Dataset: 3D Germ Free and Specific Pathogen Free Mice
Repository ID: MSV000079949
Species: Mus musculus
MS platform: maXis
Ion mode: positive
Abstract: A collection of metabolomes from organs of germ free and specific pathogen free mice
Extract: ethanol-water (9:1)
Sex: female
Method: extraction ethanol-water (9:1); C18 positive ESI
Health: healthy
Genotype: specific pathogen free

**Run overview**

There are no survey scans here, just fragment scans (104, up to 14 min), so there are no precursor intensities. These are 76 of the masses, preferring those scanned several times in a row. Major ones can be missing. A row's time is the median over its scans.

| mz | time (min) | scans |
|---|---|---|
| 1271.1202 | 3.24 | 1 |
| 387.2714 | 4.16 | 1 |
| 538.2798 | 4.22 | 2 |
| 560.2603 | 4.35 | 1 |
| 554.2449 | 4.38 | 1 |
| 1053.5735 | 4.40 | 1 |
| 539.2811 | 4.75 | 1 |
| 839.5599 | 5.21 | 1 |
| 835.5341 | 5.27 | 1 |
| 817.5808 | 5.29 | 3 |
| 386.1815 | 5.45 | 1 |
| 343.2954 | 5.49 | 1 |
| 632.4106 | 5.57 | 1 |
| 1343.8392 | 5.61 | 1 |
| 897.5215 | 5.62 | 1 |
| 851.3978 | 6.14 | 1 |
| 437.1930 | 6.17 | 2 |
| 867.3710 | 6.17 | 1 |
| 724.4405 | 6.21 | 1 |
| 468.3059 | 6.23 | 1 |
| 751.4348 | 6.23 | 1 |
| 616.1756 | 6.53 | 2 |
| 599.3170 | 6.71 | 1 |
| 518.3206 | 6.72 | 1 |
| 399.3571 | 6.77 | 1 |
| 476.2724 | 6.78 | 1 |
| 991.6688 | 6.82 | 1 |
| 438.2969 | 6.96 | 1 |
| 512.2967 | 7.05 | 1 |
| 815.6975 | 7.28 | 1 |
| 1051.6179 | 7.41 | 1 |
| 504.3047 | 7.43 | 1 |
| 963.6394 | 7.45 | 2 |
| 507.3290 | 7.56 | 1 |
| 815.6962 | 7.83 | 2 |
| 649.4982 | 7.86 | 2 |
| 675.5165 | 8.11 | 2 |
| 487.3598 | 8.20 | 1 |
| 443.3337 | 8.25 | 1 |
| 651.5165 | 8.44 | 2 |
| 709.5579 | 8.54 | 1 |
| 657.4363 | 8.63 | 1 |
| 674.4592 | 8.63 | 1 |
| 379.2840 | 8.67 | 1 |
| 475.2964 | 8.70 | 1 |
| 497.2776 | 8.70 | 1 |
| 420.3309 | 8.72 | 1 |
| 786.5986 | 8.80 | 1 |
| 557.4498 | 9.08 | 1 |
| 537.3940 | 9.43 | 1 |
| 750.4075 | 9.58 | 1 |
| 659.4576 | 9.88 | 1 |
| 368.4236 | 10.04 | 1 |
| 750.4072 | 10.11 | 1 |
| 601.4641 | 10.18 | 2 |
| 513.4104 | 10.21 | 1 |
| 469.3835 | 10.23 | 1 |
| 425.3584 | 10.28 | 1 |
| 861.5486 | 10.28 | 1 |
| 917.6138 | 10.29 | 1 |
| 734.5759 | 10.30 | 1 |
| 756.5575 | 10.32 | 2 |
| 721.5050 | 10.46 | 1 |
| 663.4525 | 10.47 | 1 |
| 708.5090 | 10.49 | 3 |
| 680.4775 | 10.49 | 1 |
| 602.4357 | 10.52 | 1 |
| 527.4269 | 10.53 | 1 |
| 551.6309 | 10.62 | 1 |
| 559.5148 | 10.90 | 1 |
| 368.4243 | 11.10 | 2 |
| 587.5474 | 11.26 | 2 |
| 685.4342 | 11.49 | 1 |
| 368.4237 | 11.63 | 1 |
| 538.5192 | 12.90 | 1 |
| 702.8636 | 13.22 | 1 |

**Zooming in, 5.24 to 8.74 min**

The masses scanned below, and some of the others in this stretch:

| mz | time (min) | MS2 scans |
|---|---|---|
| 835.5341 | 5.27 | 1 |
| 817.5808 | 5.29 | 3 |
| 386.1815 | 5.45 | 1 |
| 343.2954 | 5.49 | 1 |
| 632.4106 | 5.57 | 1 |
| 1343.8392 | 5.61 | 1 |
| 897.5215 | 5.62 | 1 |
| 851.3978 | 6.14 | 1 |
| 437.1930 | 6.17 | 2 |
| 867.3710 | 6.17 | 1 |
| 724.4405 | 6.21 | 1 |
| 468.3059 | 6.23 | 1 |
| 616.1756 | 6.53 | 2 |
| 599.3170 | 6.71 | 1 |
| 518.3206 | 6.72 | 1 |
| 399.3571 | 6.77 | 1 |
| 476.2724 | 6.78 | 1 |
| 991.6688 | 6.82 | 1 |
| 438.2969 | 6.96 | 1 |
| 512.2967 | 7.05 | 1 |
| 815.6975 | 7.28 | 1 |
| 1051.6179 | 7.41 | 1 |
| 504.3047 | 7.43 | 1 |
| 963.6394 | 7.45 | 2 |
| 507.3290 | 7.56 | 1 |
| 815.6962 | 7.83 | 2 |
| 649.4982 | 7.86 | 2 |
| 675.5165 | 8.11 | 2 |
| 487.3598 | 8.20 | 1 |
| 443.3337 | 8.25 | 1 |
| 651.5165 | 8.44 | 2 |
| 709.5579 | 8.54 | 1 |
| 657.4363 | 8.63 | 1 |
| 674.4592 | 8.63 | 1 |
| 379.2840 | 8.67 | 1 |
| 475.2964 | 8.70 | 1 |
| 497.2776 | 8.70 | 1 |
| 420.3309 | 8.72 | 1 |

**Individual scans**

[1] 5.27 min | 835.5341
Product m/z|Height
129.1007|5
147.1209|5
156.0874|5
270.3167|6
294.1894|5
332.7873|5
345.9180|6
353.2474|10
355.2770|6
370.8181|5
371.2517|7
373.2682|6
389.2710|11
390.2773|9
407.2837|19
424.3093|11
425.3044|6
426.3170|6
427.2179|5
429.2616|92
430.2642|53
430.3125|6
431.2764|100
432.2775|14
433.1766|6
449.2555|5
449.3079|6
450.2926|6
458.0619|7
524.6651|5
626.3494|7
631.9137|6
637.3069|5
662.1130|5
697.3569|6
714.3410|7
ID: Best ion formula, uncertain: C48H76NaO10+. (p = 0.80).
Fragment ions:
- 353.2474: C24H33O2+
- 389.2710: C24H37O4+
- 431.2764: C24H40NaO5+
- 449.2555: C25H37O7+

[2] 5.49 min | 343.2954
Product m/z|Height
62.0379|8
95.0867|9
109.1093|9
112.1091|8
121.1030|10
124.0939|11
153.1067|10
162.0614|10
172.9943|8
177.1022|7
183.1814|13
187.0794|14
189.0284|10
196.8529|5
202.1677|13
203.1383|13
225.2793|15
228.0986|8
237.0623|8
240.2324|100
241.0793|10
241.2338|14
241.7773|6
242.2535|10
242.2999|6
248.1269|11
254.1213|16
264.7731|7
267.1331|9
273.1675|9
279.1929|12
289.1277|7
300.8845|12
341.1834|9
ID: Composition C19H39N2O3+; not identified further.

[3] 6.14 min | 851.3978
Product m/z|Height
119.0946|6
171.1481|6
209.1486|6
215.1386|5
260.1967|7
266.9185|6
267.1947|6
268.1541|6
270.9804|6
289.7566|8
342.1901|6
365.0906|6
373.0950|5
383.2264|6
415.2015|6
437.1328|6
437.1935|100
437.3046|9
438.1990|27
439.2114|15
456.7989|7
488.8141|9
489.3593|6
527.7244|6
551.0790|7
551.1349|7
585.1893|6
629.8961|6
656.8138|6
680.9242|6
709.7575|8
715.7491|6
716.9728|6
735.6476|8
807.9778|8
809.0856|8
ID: Best ion formula, uncertain: C48H60NaO12+. A better scan would help confirm this. (p = 0.71).
Fragment ions:
- 383.2264: C17H35O9+
- 415.2015: C29H28NaO+
- 489.3593: C30H49O5+

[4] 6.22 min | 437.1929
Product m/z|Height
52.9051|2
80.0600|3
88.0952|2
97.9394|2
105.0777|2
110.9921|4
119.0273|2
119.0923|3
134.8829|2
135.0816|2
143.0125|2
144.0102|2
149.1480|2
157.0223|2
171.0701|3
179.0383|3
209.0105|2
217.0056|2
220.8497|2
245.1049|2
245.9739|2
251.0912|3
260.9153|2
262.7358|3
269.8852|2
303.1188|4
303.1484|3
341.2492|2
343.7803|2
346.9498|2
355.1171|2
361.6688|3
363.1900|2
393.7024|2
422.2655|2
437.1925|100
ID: Best ion formula, uncertain: C24H30NaO6+. A better scan would help confirm this.

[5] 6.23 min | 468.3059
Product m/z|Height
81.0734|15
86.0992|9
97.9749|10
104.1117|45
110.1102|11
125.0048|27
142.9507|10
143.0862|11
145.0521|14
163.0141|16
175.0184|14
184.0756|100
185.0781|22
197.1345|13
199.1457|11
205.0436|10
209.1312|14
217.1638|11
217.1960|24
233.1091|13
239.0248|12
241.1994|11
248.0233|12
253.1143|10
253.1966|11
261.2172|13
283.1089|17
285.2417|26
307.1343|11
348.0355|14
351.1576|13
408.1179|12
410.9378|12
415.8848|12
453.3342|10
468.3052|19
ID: Best ion formula, uncertain: C22H47NO7P+.

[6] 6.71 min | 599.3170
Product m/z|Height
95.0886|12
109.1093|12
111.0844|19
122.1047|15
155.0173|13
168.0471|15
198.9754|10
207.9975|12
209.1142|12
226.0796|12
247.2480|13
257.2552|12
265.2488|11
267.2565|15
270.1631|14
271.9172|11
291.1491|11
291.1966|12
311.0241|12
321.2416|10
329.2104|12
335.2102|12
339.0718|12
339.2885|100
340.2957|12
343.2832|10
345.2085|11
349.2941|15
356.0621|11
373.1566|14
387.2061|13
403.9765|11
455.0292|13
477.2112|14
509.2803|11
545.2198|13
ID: Best ion formula, uncertain: C27H52O12P+. A better scan would help confirm this.

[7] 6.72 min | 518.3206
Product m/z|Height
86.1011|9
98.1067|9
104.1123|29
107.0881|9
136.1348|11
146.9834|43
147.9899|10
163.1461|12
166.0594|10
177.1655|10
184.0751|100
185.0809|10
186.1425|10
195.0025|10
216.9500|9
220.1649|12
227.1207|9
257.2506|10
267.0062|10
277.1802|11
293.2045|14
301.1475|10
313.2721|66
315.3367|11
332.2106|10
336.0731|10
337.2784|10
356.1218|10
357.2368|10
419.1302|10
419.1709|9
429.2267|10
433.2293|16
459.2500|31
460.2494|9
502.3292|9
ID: Best ion formula, uncertain: C24H50NNaO7P+. (p = 0.68). Class: Glycerophospholipids.
Fragment ions:
- 146.9834: C4H4O4P+
- 184.0751: C12H10NO+
- 195.0025: C3H9NaO6P+
- 277.1802: C17H25O3+
- 313.2721: C19H37O3+
- 459.2500: C21H41NaO7P+

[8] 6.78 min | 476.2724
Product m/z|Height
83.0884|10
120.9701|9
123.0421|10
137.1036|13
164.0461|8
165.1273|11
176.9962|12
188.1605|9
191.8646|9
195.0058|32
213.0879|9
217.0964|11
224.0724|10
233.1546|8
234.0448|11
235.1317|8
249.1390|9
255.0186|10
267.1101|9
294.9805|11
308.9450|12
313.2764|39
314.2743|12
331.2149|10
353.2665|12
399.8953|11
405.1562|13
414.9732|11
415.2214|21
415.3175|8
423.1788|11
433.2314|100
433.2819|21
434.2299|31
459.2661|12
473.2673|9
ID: A weak lead: LPE 16:0, C21H44NO7P, [M+Na]+. (p = 0.64).
Fragment ions:
- 123.0421: C5H8NaO2+
- 165.1273: C11H17O+
- 217.0964: C8H19NaO3P+
- 233.1546: C15H21O2+
- 353.2665: C19H38NaO4+
- 415.2214: C19H37NaO6P+
- 433.2314: C19H39NaO7P+
- 434.2299: C18H38NNaO7P+

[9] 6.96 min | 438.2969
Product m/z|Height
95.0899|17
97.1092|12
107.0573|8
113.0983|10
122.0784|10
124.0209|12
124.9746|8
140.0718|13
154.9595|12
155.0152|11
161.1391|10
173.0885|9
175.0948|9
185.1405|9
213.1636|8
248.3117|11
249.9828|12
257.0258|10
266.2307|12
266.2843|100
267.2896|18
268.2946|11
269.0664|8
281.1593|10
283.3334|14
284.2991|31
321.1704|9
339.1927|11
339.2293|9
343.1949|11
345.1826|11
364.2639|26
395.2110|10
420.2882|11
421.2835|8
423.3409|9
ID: Likely the lipid LPE O-16:1 (C21H44NO6P, [M+H]+).

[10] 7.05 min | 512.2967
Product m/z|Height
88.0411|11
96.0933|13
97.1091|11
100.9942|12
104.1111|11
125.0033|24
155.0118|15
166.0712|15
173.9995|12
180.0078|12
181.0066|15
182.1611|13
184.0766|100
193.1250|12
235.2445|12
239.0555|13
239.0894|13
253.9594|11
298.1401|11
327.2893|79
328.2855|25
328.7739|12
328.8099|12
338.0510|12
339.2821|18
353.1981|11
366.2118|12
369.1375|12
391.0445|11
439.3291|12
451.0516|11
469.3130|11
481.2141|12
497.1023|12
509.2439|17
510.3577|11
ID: Best ion formula, uncertain: C23H47NO9P+. A better scan would help confirm this. (p = 0.74).
Fragment ions:
- 166.0712: C5H12NO5+
- 184.0766: C12H10NO+
- 239.0555: C11H11O6+
- 298.1401: C11H25NO6P+
- 327.2893: C20H39O3+
- 328.2855: C19H38NO3+

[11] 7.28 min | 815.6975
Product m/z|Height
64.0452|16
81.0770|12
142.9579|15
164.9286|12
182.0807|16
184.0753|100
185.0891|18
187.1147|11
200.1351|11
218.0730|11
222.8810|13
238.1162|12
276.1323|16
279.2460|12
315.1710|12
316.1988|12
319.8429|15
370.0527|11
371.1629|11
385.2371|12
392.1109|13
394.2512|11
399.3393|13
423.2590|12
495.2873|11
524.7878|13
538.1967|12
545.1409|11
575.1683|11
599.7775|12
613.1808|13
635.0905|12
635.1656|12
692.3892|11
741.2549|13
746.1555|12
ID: Likely the lipid SM 42:1;O2 (C47H95N2O6P, [M+H]+).

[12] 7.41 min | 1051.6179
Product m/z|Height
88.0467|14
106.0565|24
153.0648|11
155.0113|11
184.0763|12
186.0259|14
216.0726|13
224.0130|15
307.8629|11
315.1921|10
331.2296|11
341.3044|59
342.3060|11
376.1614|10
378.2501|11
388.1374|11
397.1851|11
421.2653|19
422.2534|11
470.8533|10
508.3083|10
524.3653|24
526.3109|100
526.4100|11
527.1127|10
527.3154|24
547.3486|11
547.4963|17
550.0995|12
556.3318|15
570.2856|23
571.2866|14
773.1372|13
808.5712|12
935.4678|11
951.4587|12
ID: Best ion formula, uncertain: C48H97N2O18P2+. A better scan would help confirm this. Much of the strong signal is not assigned to this ion.

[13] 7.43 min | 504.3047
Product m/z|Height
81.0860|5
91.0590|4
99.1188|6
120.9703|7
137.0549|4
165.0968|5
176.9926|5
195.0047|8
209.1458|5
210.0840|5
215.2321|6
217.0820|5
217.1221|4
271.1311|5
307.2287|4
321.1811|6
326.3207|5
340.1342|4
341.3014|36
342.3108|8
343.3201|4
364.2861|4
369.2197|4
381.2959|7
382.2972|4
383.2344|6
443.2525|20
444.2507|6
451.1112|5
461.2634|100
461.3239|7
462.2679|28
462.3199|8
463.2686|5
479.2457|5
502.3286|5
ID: A weak lead: LPE 18:0, C23H48NO7P, [M+Na]+. (p = 0.61).
Fragment ions:
- 176.9926: C3H7NaO5P+
- 217.1221: C14H17O2+
- 343.3201: C21H43O3+
- 364.2861: C22H38NO3+
- 369.2197: C20H34O4P+
- 381.2959: C21H42NaO4+
- 443.2525: C21H41NaO6P+
- 444.2507: C20H40NNaO6P+
- 461.2634: C21H43NaO7P+

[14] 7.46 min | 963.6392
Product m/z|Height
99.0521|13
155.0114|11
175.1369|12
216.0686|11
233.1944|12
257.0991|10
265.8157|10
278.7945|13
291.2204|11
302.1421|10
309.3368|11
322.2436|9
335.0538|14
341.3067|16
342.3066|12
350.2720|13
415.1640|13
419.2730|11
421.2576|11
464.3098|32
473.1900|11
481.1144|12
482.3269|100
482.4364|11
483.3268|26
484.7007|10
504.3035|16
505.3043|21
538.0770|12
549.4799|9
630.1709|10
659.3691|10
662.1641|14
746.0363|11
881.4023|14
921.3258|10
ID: Elutes with scan 13, and the two masses fit one molecule, C23H48NO7P, as [M+Na]+ there and [2M+H]+ here. That would make the ion C46H97N2O14P2+.
Fragment ions:
- 257.0991: C7H17N2O8+
- 482.4364: C33H56NO+
- 659.3691: C30H61O11P2+

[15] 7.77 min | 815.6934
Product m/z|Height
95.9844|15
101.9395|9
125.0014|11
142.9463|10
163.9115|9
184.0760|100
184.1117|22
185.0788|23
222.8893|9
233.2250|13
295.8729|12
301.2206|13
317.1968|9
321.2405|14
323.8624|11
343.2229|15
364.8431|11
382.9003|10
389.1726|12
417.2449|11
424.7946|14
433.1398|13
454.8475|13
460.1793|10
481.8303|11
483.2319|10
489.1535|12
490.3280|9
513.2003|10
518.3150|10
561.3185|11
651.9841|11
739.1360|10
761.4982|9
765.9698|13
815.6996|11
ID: Best ion formula, uncertain: C47H96N2O6P+. A better scan would help confirm this.

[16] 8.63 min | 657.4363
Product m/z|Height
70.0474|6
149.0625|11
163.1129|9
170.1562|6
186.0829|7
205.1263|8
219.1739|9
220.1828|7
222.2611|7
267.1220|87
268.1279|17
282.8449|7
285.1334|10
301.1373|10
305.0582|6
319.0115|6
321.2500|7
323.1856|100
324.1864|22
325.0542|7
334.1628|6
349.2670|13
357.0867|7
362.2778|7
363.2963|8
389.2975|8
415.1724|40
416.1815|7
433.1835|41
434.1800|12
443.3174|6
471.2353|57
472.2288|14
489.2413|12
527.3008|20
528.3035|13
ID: Tentatively CC(C)(C)c1cc(CCC(=O)OCC(CO)(CO)COC(=O)CCc2cc(C(C)(C)C)c(O)c(C(C)(C)C)c2)cc(C(C)(C)C)c1O (C39H60O8, [M+H]+). (p = 0.60).
Fragment ions:
- 219.1739: C15H23O+
- 267.1220: C14H19O5+
- 285.1334: C14H21O6+
- 323.1856: C18H27O5+
- 433.1835: C23H29O8+
- 443.3174: C28H43O4+
- 471.2353: C27H35O7+
- 527.3008: C31H43O7+
Structure candidates for C39H60O8 [M+H]+, most likely first:
- CC(C)(C)c1cc(CCC(=O)OCC(CO)(CO)COC(=O)CCc2cc(C(C)(C)C)c(O)c(C(C)(C)C)c2)cc(C(C)(C)C)c1O, p=60%
- CC(C)(C)c1cc(CCC(=O)OCC(C)(COC(=O)CCc2cc(C(C)(C)C)c(O)c(C(C)(C)C)c2)C(O)O)cc(C(C)(C)C)c1O, p=7%
- something else, p=33%

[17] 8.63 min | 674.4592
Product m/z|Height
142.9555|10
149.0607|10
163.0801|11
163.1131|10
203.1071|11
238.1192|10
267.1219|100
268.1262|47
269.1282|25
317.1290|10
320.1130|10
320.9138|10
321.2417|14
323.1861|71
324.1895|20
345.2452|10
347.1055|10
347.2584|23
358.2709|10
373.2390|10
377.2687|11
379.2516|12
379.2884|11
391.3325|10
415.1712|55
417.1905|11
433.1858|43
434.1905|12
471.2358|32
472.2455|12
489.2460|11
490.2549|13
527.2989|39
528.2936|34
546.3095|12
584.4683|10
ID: Elutes with scan 16, and the two masses fit one molecule, C39H60O8, as [M+H]+ there and [M+NH4]+ here. Tentatively CC(C)(C)c1cc(CCC(=O)OCC(CO)(CO)COC(=O)CCc2cc(C(C)(C)C)c(O)c(C(C)(C)C)c2)cc(C(C)(C)C)c1O (C39H60O8, [M+NH4]+). A better scan would help confirm this. (p = 0.69).
Fragment ions:
- 203.1071: C13H15O2+
- 238.1192: C13H18O4+•
- 267.1219: C14H19O5+
- 320.1130: C16H18NO6+
- 321.2417: C20H33O3+
- 323.1861: C18H27O5+
- 347.2584: C22H35O3+
- 373.2390: C23H33O4+
- 377.2687: C23H37O4+
- 379.2516: C25H33NO2+•
- 379.2884: C26H37NO+•
- 417.1905: C23H29O7+
- 433.1858: C23H29O8+
- 472.2455: C27H36O7+•
- 489.2460: C27H37O8+
- 490.2549: C27H38O8+•
- 546.3095: C30H44NO8+
- 584.4683: C37H62NO4+
Structure candidates for C39H60O8 [M+NH4]+, most likely first:
- CC(C)(C)c1cc(CCC(=O)OCC(CO)(CO)COC(=O)CCc2cc(C(C)(C)C)c(O)c(C(C)(C)C)c2)cc(C(C)(C)C)c1O, p=69%
- something else, p=31%

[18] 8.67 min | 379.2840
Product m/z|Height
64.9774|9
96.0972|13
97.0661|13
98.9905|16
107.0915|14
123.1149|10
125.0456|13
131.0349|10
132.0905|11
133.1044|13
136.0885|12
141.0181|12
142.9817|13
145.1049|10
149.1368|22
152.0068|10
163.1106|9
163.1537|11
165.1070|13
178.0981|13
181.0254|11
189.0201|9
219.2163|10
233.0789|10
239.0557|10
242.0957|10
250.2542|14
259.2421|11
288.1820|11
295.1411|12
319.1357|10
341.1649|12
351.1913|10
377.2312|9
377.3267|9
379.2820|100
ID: Best ion formula, uncertain: C23H39O4+. Much of the strong signal is not assigned to this ion.

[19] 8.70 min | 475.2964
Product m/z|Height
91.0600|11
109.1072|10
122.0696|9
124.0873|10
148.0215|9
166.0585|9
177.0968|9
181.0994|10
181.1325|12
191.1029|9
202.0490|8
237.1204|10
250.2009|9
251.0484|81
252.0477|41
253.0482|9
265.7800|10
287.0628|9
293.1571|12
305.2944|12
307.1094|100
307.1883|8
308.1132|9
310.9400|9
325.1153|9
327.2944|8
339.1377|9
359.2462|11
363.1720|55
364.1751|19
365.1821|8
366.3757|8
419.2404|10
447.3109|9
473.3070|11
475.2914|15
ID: Best ion formula, uncertain: C28H44O4P+.

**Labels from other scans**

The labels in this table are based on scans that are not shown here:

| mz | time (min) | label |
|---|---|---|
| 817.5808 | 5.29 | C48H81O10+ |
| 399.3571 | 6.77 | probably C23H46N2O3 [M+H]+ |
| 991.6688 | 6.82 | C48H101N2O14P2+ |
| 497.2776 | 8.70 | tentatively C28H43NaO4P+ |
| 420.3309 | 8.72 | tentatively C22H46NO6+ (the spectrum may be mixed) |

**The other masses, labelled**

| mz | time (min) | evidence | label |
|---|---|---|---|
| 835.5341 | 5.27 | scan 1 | tentatively C48H76NaO10+ |
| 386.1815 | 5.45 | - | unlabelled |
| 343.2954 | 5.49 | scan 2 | probably C19H39N2O3+ |
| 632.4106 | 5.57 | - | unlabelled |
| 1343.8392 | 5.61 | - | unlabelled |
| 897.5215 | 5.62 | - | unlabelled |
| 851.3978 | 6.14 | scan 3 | tentatively C48H60NaO12+ |
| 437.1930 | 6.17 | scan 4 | tentatively C24H30NaO6+ |
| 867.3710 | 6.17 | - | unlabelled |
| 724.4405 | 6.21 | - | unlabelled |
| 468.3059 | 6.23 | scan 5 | tentatively C22H47NO7P+ |
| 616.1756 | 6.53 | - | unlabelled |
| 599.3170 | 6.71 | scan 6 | tentatively C27H52O12P+ |
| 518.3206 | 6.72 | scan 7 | tentatively C24H50NNaO7P+ |
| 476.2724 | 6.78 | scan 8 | tentatively LPE 16:0, C21H44NO7P [M+Na]+ |
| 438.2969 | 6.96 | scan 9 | likely LPE O-16:1, C21H44NO6P [M+H]+ |
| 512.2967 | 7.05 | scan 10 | tentatively C23H47NO9P+ |
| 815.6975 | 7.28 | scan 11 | likely SM 42:1;O2, C47H95N2O6P [M+H]+ |
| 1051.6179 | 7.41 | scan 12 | tentatively C48H97N2O18P2+ (the spectrum may be mixed) |
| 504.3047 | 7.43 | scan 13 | tentatively LPE 18:0, C23H48NO7P [M+Na]+ |
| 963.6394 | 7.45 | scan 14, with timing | probably [2M+H]+ of the molecule that gives 504.3047 (tentatively LPE 18:0) |
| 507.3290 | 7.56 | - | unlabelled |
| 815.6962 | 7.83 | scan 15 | tentatively C47H96N2O6P+ |
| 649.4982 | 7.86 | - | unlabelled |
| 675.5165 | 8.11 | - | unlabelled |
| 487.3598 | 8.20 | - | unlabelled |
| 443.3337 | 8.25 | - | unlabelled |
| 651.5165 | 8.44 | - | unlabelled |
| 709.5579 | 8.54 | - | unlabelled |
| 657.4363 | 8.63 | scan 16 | tentatively CC(C)(C)c1cc(CCC(=O)OCC(CO)(CO)COC(=O)CCc2cc(C(C)(C)C)c(O)c(C(C)(C)C)c2)cc(C(C)(C)C)c1O, C39H60O8 [M+H]+, usually a lab contaminant |
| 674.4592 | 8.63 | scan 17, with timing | probably [M+NH4]+ of the molecule that gives 657.4363 (C39H60O8), usually a lab contaminant |
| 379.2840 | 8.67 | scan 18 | tentatively C23H39O4+ (the spectrum may be mixed) |
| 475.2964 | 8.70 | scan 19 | tentatively C28H44O4P+ |

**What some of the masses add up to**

- At 7.43 min, 2 masses probably come from one molecule, tentatively LPE 18:0 (C23H48NO7P): 504.3047 [M+Na]+ and 963.6394 [2M+H]+.
- At 8.63 min, 2 masses probably come from one molecule, tentatively CC(C)(C)c1cc(CCC(=O)OCC(CO)(CO)COC(=O)CCc2cc(C(C)(C)C)c(O)c(C(C)(C)C)c2)cc(C(C)(C)C)c1O (C39H60O8), usually a lab contaminant: 657.4363 [M+H]+ and 674.4592 [M+NH4]+.